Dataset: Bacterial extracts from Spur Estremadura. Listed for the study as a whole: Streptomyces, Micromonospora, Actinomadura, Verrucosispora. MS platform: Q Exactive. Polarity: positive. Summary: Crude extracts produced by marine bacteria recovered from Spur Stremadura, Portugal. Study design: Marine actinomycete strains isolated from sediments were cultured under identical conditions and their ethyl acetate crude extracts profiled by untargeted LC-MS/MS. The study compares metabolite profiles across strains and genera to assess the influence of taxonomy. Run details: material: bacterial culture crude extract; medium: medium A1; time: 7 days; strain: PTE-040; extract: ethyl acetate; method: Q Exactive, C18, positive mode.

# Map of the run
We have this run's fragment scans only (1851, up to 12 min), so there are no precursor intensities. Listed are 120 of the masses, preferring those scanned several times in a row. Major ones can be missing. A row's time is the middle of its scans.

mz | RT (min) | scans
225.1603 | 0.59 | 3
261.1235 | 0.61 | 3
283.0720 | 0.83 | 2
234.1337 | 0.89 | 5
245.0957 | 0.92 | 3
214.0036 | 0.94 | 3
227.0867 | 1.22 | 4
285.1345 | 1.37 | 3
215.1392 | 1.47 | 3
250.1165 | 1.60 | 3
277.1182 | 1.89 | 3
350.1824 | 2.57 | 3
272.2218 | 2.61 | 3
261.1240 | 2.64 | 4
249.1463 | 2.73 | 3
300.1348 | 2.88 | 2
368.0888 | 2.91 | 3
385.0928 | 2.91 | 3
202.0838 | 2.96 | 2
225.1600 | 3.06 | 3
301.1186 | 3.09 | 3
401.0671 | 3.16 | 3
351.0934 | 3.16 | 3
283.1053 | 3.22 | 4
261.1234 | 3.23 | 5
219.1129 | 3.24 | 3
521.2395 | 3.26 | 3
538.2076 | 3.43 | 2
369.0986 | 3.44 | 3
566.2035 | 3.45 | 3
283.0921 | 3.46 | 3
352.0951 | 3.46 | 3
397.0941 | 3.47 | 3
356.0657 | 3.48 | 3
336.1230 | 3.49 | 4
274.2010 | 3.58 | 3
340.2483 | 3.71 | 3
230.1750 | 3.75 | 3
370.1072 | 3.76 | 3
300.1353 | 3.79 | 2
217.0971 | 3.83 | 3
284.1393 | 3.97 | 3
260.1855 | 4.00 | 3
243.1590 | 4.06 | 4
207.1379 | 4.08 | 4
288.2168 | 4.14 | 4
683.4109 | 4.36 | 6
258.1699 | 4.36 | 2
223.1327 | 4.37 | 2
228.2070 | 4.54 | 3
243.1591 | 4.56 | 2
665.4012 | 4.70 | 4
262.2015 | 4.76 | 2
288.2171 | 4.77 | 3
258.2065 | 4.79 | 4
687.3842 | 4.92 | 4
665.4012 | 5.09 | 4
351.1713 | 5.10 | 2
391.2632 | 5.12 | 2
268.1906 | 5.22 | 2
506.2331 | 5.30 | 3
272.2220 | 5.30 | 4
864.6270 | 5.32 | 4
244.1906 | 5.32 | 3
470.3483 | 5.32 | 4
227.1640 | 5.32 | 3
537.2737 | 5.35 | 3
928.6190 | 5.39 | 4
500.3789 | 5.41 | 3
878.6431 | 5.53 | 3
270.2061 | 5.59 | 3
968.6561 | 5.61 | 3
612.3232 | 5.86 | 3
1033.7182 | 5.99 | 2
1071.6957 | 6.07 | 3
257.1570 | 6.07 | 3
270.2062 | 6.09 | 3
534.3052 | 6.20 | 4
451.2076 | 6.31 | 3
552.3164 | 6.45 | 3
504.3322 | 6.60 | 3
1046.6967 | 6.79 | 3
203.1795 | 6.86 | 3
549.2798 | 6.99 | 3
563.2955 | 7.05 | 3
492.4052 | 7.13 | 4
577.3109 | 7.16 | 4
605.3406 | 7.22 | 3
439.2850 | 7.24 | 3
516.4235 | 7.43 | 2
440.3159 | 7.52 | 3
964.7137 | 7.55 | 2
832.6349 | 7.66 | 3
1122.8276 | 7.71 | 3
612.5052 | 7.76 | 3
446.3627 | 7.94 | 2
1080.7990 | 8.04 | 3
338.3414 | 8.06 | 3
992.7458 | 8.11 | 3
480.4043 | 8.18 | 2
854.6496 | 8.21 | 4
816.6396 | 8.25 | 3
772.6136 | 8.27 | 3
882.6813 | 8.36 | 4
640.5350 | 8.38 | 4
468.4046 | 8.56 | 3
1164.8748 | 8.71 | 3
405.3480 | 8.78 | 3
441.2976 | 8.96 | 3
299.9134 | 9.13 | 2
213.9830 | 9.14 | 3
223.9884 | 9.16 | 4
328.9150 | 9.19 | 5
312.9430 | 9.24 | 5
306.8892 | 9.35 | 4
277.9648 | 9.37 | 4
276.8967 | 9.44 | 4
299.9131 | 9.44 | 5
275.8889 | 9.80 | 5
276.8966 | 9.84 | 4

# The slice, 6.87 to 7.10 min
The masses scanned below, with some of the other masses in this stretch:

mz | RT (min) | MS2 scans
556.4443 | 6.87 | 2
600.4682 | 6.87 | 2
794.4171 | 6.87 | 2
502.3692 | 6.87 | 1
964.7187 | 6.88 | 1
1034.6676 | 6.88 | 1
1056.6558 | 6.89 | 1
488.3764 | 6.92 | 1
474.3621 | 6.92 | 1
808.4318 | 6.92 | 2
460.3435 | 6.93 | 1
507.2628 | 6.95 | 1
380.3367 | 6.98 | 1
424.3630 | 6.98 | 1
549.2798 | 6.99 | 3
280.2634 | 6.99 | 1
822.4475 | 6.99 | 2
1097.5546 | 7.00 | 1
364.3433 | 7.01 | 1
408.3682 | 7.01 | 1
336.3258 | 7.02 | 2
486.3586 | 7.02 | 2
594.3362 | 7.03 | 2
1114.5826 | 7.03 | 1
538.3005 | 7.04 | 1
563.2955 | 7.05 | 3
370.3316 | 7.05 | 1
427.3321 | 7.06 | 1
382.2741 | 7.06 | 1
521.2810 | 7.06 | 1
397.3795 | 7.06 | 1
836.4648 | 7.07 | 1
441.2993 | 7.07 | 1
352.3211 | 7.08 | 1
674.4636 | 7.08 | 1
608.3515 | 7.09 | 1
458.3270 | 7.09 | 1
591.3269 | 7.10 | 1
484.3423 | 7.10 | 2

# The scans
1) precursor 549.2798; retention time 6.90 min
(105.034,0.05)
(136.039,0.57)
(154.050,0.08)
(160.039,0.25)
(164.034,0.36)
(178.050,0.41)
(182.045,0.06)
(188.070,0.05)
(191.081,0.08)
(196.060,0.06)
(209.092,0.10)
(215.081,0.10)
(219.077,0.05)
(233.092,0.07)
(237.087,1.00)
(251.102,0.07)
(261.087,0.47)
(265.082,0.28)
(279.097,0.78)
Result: [M+H]+ of C28H40N2O9; probably Antimycin A, CCCCCCC1C(=O)OC(C)C(NC(=O)c2cccc(NC=O)c2O)C(=O)OC(C)C1OC(=O)CC(C)C or a near isomer.
Peak assignments:
- 105.034 C7H5O+
- 136.039 C7H6NO2+
- 154.050 C7H8NO3+
- 160.039 C9H6NO2+
- 164.034 C8H6NO3+
- 178.050 C9H8NO3+
- 182.045 C8H8NO4+
- 188.070 C11H10NO2+
- 191.081 C10H11N2O2+
- 196.060 C9H10NO4+
- 209.092 C10H13N2O3+
- 215.081 C12H11N2O2+
- 219.077 C11H11N2O3+
- 233.092 C12H13N2O3+
- 237.087 C11H13N2O4+
- 261.087 C13H13N2O4+
- 265.082 C12H13N2O5+
- 279.097 C13H15N2O5+

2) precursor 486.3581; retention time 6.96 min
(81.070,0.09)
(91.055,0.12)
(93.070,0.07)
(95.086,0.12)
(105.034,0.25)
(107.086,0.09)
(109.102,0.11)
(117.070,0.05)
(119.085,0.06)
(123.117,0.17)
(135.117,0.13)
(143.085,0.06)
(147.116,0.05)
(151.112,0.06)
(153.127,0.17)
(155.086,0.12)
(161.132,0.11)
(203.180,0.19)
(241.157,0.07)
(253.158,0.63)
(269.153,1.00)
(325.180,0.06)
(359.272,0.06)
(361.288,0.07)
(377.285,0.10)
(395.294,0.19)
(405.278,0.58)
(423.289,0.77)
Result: Ion formula probably C30H48NO4+. This ion alone may not settle the call.
Peak assignments:
- 81.070 C6H9+
- 91.055 C7H7+
- 93.070 C7H9+
- 95.086 C7H11+
- 105.034 C7H5O+
- 107.086 C8H11+
- 109.102 C8H13+
- 117.070 C9H9+
- 119.085 C9H11+
- 123.117 C9H15+
- 135.117 C10H15+
- 143.085 C11H11+
- 147.116 C11H15+
- 151.112 C10H15O+
- 153.127 C10H17O+
- 155.086 C12H11+
- 161.132 C12H17+
- 203.180 C15H23+
- 253.158 C18H21O+
- 269.153 C18H21O2+
- 359.272 C27H35+
- 361.288 C27H37+
- 395.294 C27H39O2+
- 405.278 C28H37O2+
- 423.289 C28H39O3+

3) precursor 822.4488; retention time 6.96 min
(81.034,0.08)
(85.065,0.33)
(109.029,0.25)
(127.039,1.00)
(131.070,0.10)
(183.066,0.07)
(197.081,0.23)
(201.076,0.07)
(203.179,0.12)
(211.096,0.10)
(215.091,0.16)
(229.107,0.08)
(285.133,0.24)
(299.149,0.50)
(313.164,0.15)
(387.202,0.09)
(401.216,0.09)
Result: C39H68NO17+; most likely C39H64O17 as [M+NH4]+. No structure assigned.
Peak assignments:
- 81.034 C5H5O+
- 85.065 C5H9O+
- 109.029 C6H5O2+
- 127.039 C6H7O3+
- 131.070 C6H11O3+
- 183.066 C9H11O4+
- 197.081 C10H13O4+
- 201.076 C9H13O5+
- 203.179 C15H23+
- 211.096 C11H15O4+
- 215.091 C10H15O5+
- 229.107 C11H17O5+
- 285.133 C14H21O6+
- 299.149 C15H23O6+
- 313.164 C16H25O6+
- 387.202 C19H31O8+
- 401.216 C20H33O8+

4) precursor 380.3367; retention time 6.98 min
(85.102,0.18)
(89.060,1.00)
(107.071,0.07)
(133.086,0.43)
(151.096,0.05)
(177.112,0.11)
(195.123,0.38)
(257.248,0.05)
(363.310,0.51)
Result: [M+NH4]+ of C20H42O5; probably 3,6,9,12-Tetraoxatetracosan-1-ol, CCCCCCCCCCCCOCCOCCOCCOCCO or a near isomer. Likely class: Organooxygen compounds.
Peak assignments:
- 85.102 C6H13+
- 107.071 C4H11O3+
- 151.096 C6H15O4+
- 195.123 C8H19O5+
- 363.310 C20H43O5+

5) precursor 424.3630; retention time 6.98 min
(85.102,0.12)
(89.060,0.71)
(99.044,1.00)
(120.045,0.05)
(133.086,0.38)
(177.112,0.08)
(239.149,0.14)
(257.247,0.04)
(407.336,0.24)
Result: [M+NH4]+ of C22H46O6; a weak lead is Laureth-5, CCCCCCCCCCCCOCCOCCOCCOCCOCCO or something close to it. Likely class: Organooxygen compounds.
Peak assignments:
- 85.102 C6H13+
- 99.044 C5H7O2+
- 239.149 C10H23O6+
- 407.336 C22H47O6+

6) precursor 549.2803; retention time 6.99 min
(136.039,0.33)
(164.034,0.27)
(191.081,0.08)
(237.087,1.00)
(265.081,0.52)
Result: Level 2: Antimycin A | C28H40N2O9 | [M+H]+ | CCCCCCC1C(=O)OC(C)C(NC(=O)c2cccc(NC=O)c2O)C(=O)OC(C)C1OC(=O)CC(C)C Stereochemistry is not determined. (Carboxylic acids and derivatives).
Peak assignments:
- 136.039 C7H6NO2+
- 164.034 C8H6NO3+
- 191.081 C10H11N2O2+
- 237.087 C11H13N2O4+
- 265.081 C12H13N2O5+

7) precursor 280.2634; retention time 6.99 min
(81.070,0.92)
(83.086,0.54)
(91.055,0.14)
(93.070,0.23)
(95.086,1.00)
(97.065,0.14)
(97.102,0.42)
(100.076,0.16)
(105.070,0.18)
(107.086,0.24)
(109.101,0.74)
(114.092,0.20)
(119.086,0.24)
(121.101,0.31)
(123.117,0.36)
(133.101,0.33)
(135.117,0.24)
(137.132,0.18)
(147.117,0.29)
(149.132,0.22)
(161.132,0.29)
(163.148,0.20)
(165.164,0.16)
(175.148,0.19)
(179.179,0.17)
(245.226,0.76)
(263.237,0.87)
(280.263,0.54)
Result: The ion is C18H34NO+. Likely class: Fatty Acyls.
Peak assignments:
- 81.070 C6H9+
- 83.086 C6H11+
- 91.055 C7H7+
- 93.070 C7H9+
- 95.086 C7H11+
- 97.065 C6H9O+
- 97.102 C7H13+
- 100.076 C5H10NO+
- 105.070 C8H9+
- 107.086 C8H11+
- 109.101 C8H13+
- 114.092 C6H12NO+
- 119.086 C9H11+
- 121.101 C9H13+
- 123.117 C9H15+
- 133.101 C10H13+
- 135.117 C10H15+
- 137.132 C10H17+
- 147.117 C11H15+
- 149.132 C11H17+
- 163.148 C12H19+
- 165.164 C12H21+
- 179.179 C13H23+
- 245.226 C18H29+
- 263.237 C18H31O+
- 280.263 C18H34NO+ (precursor)

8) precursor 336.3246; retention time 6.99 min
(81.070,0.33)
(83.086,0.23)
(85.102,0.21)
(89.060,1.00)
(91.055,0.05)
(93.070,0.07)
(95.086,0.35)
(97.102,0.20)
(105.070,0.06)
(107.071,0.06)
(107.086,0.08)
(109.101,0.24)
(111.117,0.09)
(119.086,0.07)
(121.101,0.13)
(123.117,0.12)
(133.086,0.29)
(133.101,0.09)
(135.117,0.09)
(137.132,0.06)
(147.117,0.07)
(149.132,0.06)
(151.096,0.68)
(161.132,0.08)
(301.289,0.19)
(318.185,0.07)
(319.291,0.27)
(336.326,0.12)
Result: Ion formula probably C22H42NO+. This scan alone may not settle the call. Much of the strong signal is not assigned to this ion.

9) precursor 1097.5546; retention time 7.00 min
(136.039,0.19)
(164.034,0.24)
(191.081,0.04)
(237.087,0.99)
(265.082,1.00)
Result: Appears at about the same time as scan 1, and the two masses fit one molecule, C28H40N2O9, as [M+H]+ there and [2M+H]+ here. [2M+H]+ of C28H40N2O9; best candidate, uncertain: Antimycin A, CCCCCCC1C(=O)OC(C)C(NC(=O)c2cccc(NC=O)c2O)C(=O)OC(C)C1OC(=O)CC(C)C. Likely class: Benzene and substituted derivatives. This ion alone may not settle the call.
Peak assignments:
- 136.039 C7H6NO2+
- 164.034 C8H6NO3+
- 191.081 C10H11N2O2+
- 237.087 C11H13N2O4+
- 265.082 C12H13N2O5+

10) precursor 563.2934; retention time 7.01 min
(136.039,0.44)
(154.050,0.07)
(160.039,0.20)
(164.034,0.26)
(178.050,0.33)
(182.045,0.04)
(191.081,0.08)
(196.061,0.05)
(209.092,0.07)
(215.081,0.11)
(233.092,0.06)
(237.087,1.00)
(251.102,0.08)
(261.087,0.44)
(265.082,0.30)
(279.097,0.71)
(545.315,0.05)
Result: [M+H]+ of C29H42N2O9; a weak lead is CCCCCCCC1C(=O)OC(C)C(NC(=O)c2cccc(NC=O)c2O)C(=O)OC(C)C1OC(=O)CC(C)C or something close to it. Likely class: Benzene and substituted derivatives.
Peak assignments:
- 136.039 C7H6NO2+
- 154.050 C7H8NO3+
- 160.039 C9H6NO2+
- 164.034 C8H6NO3+
- 178.050 C9H8NO3+
- 182.045 C8H8NO4+
- 191.081 C10H11N2O2+
- 196.061 C9H10NO4+
- 209.092 C10H13N2O3+
- 215.081 C12H11N2O2+
- 233.092 C12H13N2O3+
- 237.087 C11H13N2O4+
- 251.102 C12H15N2O4+
- 261.087 C13H13N2O4+
- 265.082 C12H13N2O5+
- 279.097 C13H15N2O5+

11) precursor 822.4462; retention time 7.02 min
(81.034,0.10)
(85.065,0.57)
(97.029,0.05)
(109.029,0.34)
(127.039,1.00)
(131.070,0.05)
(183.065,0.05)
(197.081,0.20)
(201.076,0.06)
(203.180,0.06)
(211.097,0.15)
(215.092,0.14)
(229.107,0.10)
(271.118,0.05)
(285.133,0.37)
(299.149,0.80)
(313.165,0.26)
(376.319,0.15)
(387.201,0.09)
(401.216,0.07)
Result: C39H68NO17+; most likely C39H64O17 as [M+NH4]+. No structure assigned.
Peak assignments:
- 81.034 C5H5O+
- 85.065 C5H9O+
- 97.029 C5H5O2+
- 109.029 C6H5O2+
- 127.039 C6H7O3+
- 131.070 C6H11O3+
- 183.065 C9H11O4+
- 197.081 C10H13O4+
- 201.076 C9H13O5+
- 203.180 C15H23+
- 211.097 C11H15O4+
- 215.092 C10H15O5+
- 229.107 C11H17O5+
- 271.118 C13H19O6+
- 285.133 C14H21O6+
- 299.149 C15H23O6+
- 313.165 C16H25O6+
- 387.201 C19H31O8+
- 401.216 C20H33O8+

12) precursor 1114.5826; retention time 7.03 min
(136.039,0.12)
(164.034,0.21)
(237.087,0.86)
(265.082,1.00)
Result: Elutes with scan 1, and together they fit one molecule, C28H40N2O9, as [M+H]+ there and [2M+NH4]+ here. [2M+NH4]+ of C28H40N2O9; probably Antimycin A, CCCCCCC1C(=O)OC(C)C(NC(=O)c2cccc(NC=O)c2O)C(=O)OC(C)C1OC(=O)CC(C)C or a near isomer. Likely class: Benzene and substituted derivatives. This ion alone may not settle the call.
Peak assignments:
- 136.039 C7H6NO2+
- 164.034 C8H6NO3+
- 237.087 C11H13N2O4+
- 265.082 C12H13N2O5+

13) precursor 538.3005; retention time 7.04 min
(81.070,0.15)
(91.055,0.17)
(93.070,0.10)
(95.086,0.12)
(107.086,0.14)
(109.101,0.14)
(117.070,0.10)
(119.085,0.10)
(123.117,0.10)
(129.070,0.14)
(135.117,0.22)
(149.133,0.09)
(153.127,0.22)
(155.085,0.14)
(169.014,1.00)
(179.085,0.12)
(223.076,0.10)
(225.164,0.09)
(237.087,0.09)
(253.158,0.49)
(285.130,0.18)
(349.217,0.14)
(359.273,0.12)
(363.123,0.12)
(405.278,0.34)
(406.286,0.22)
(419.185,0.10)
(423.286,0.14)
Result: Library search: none. No confident formula. Low-mass fragments fit 155.085 C12H11+, 153.127 C10H17O+, 149.133 C11H17+, 135.117 C10H15+, 129.070 C10H9+, 123.117 C9H15+, 119.085 C9H11+, 117.070 C9H9+, 109.101 C8H13+, 107.086 C8H11+, 95.086 C7H11+, 93.070 C7H9+, 91.055 C7H7+, 81.070 C6H9+. Possible markers: 91.055 (benzyl or tropylium).

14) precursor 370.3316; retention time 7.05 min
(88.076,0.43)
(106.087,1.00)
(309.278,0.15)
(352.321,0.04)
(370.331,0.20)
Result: Probably FA 18:1 amide of diethanolamine, C22H43NO3, as [M+H]+.
Peak assignments:
- 88.076 C4H10NO+
- 106.087 C4H12NO2+
- 309.278 C20H37O2+
- 352.321 C22H42NO2+
- 370.331 C22H44NO3+ (precursor)

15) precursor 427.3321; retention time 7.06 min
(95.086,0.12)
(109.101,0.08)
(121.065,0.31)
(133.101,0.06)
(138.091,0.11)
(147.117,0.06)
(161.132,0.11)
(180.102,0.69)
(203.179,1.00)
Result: Ion formula probably C27H43N2O2+.
Peak assignments:
- 95.086 C7H11+
- 109.101 C8H13+
- 121.065 C8H9O+
- 133.101 C10H13+
- 138.091 C8H12NO+
- 147.117 C11H15+
- 161.132 C12H17+
- 180.102 C10H14NO2+
- 203.179 C15H23+

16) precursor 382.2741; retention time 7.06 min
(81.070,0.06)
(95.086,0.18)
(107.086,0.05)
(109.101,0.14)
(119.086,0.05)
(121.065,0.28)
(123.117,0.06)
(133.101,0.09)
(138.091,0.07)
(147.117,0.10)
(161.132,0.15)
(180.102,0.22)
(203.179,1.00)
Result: The ion is C25H36NO2+. Likely class: Prenol lipids.
Peak assignments:
- 81.070 C6H9+
- 95.086 C7H11+
- 107.086 C8H11+
- 109.101 C8H13+
- 119.086 C9H11+
- 121.065 C8H9O+
- 123.117 C9H15+
- 133.101 C10H13+
- 138.091 C8H12NO+
- 147.117 C11H15+
- 161.132 C12H17+
- 180.102 C10H14NO2+
- 203.179 C15H23+

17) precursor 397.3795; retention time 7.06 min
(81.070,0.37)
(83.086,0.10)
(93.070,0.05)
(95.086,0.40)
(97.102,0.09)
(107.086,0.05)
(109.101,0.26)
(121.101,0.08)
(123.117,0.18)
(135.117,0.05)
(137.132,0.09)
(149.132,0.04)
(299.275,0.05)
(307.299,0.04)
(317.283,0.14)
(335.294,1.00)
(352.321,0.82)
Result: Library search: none. Ranked ion formulas (unconfirmed): C24H49N2O2+, score 0.21. Neutral losses: C2H7N to 352.321. Low-mass fragments fit 137.132 C10H17+, 135.117 C10H15+, 123.117 C9H15+, 121.101 C9H13+, 109.101 C8H13+, 97.102 C7H13+, 95.086 C7H11+, 83.086 C6H11+, 81.070 C6H9+.

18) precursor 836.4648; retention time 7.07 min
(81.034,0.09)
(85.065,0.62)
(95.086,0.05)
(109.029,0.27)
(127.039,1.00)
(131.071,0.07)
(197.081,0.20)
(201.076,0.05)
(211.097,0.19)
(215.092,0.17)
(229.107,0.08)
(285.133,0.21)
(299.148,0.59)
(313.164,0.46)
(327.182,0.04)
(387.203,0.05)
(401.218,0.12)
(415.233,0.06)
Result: C40H70NO17+; most likely C40H66O17 as [M+NH4]+. No structure assigned.
Peak assignments:
- 81.034 C5H5O+
- 85.065 C5H9O+
- 95.086 C7H11+
- 109.029 C6H5O2+
- 127.039 C6H7O3+
- 131.071 C6H11O3+
- 197.081 C10H13O4+
- 201.076 C9H13O5+
- 211.097 C11H15O4+
- 215.092 C10H15O5+
- 229.107 C11H17O5+
- 285.133 C14H21O6+
- 299.148 C15H23O6+
- 313.164 C16H25O6+
- 387.203 C19H31O8+
- 401.218 C20H33O8+
- 415.233 C21H35O8+

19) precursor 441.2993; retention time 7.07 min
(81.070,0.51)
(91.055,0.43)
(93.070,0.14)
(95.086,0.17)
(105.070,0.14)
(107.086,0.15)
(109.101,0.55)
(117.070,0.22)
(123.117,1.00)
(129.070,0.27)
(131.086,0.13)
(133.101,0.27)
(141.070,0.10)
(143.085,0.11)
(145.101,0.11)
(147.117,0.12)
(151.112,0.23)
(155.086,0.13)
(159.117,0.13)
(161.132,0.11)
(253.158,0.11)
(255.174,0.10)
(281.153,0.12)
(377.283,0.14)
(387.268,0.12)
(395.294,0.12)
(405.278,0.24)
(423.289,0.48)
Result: The ion is C28H41O4+.
Peak assignments:
- 81.070 C6H9+
- 91.055 C7H7+
- 93.070 C7H9+
- 95.086 C7H11+
- 105.070 C8H9+
- 107.086 C8H11+
- 109.101 C8H13+
- 117.070 C9H9+
- 123.117 C9H15+
- 129.070 C10H9+
- 131.086 C10H11+
- 133.101 C10H13+
- 141.070 C11H9+
- 143.085 C11H11+
- 145.101 C11H13+
- 147.117 C11H15+
- 151.112 C10H15O+
- 155.086 C12H11+
- 159.117 C12H15+
- 161.132 C12H17+
- 253.158 C18H21O+
- 255.174 C18H23O+
- 281.153 C19H21O2+
- 377.283 C27H37O+
- 387.268 C28H35O+
- 395.294 C27H39O2+
- 405.278 C28H37O2+
- 423.289 C28H39O3+

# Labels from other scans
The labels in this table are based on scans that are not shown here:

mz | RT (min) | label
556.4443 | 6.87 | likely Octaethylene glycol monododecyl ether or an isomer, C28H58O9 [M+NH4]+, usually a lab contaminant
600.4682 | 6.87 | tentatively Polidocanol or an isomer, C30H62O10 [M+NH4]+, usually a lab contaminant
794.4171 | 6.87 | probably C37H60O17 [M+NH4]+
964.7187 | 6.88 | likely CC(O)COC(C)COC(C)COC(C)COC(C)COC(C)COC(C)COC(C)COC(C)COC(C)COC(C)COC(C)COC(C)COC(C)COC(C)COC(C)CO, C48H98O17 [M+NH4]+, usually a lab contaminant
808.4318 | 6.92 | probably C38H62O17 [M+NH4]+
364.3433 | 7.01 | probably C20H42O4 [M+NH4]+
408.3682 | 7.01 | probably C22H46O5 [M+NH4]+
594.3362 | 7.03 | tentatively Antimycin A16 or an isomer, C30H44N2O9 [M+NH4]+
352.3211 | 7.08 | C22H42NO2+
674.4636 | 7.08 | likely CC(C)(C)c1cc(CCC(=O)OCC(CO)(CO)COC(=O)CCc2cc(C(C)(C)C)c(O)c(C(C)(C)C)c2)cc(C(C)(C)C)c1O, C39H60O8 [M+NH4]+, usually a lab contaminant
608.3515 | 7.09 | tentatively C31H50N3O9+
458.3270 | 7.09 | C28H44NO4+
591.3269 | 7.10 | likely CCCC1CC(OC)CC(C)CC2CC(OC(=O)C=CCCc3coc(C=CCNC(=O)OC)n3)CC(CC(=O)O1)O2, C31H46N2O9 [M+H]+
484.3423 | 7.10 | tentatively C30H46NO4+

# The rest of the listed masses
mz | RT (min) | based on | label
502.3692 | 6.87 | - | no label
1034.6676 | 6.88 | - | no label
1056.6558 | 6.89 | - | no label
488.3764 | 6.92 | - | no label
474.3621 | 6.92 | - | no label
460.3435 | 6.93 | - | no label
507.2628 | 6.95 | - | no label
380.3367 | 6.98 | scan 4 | likely 3,6,9,12-Tetraoxatetracosan-1-ol or an isomer, C20H42O5 [M+NH4]+, usually a lab contaminant
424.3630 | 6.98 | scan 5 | tentatively Laureth-5 or an isomer, C22H46O6 [M+NH4]+, usually a lab contaminant
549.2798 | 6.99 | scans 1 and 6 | likely Antimycin A or an isomer, C28H40N2O9 [M+H]+
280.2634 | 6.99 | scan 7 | C18H34NO+
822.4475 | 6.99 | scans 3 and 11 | probably C39H64O17 [M+NH4]+
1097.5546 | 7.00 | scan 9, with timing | probably [2M+H]+ of the molecule that gives 549.2798 (likely Antimycin A or an isomer)
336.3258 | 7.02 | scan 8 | tentatively C22H42NO+ (the spectrum may be mixed)
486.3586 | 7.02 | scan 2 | tentatively C30H48NO4+
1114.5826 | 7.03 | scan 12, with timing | probably [2M+NH4]+ of the molecule that gives 549.2798 (likely Antimycin A or an isomer)
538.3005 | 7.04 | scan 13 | no label
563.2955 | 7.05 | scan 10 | tentatively CCCCCCCC1C(=O)OC(C)C(NC(=O)c2cccc(NC=O)c2O)C(=O)OC(C)C1OC(=O)CC(C)C or an isomer, C29H42N2O9 [M+H]+
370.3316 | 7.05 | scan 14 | likely FA 18:1 amide of diethanolamine, C22H43NO3 [M+H]+, usually a lab contaminant
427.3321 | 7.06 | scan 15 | tentatively C27H43N2O2+
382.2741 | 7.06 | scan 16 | C25H36NO2+
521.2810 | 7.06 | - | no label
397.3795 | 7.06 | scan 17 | no label
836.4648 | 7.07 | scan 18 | probably C40H66O17 [M+NH4]+
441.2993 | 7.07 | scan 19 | C28H41O4+

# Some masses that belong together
- At 6.99 min, 3 masses probably come from one molecule, likely Antimycin A or an isomer (C28H40N2O9): 549.2798 [M+H]+, 1097.5546 [2M+H]+ and 1114.5826 [2M+NH4]+.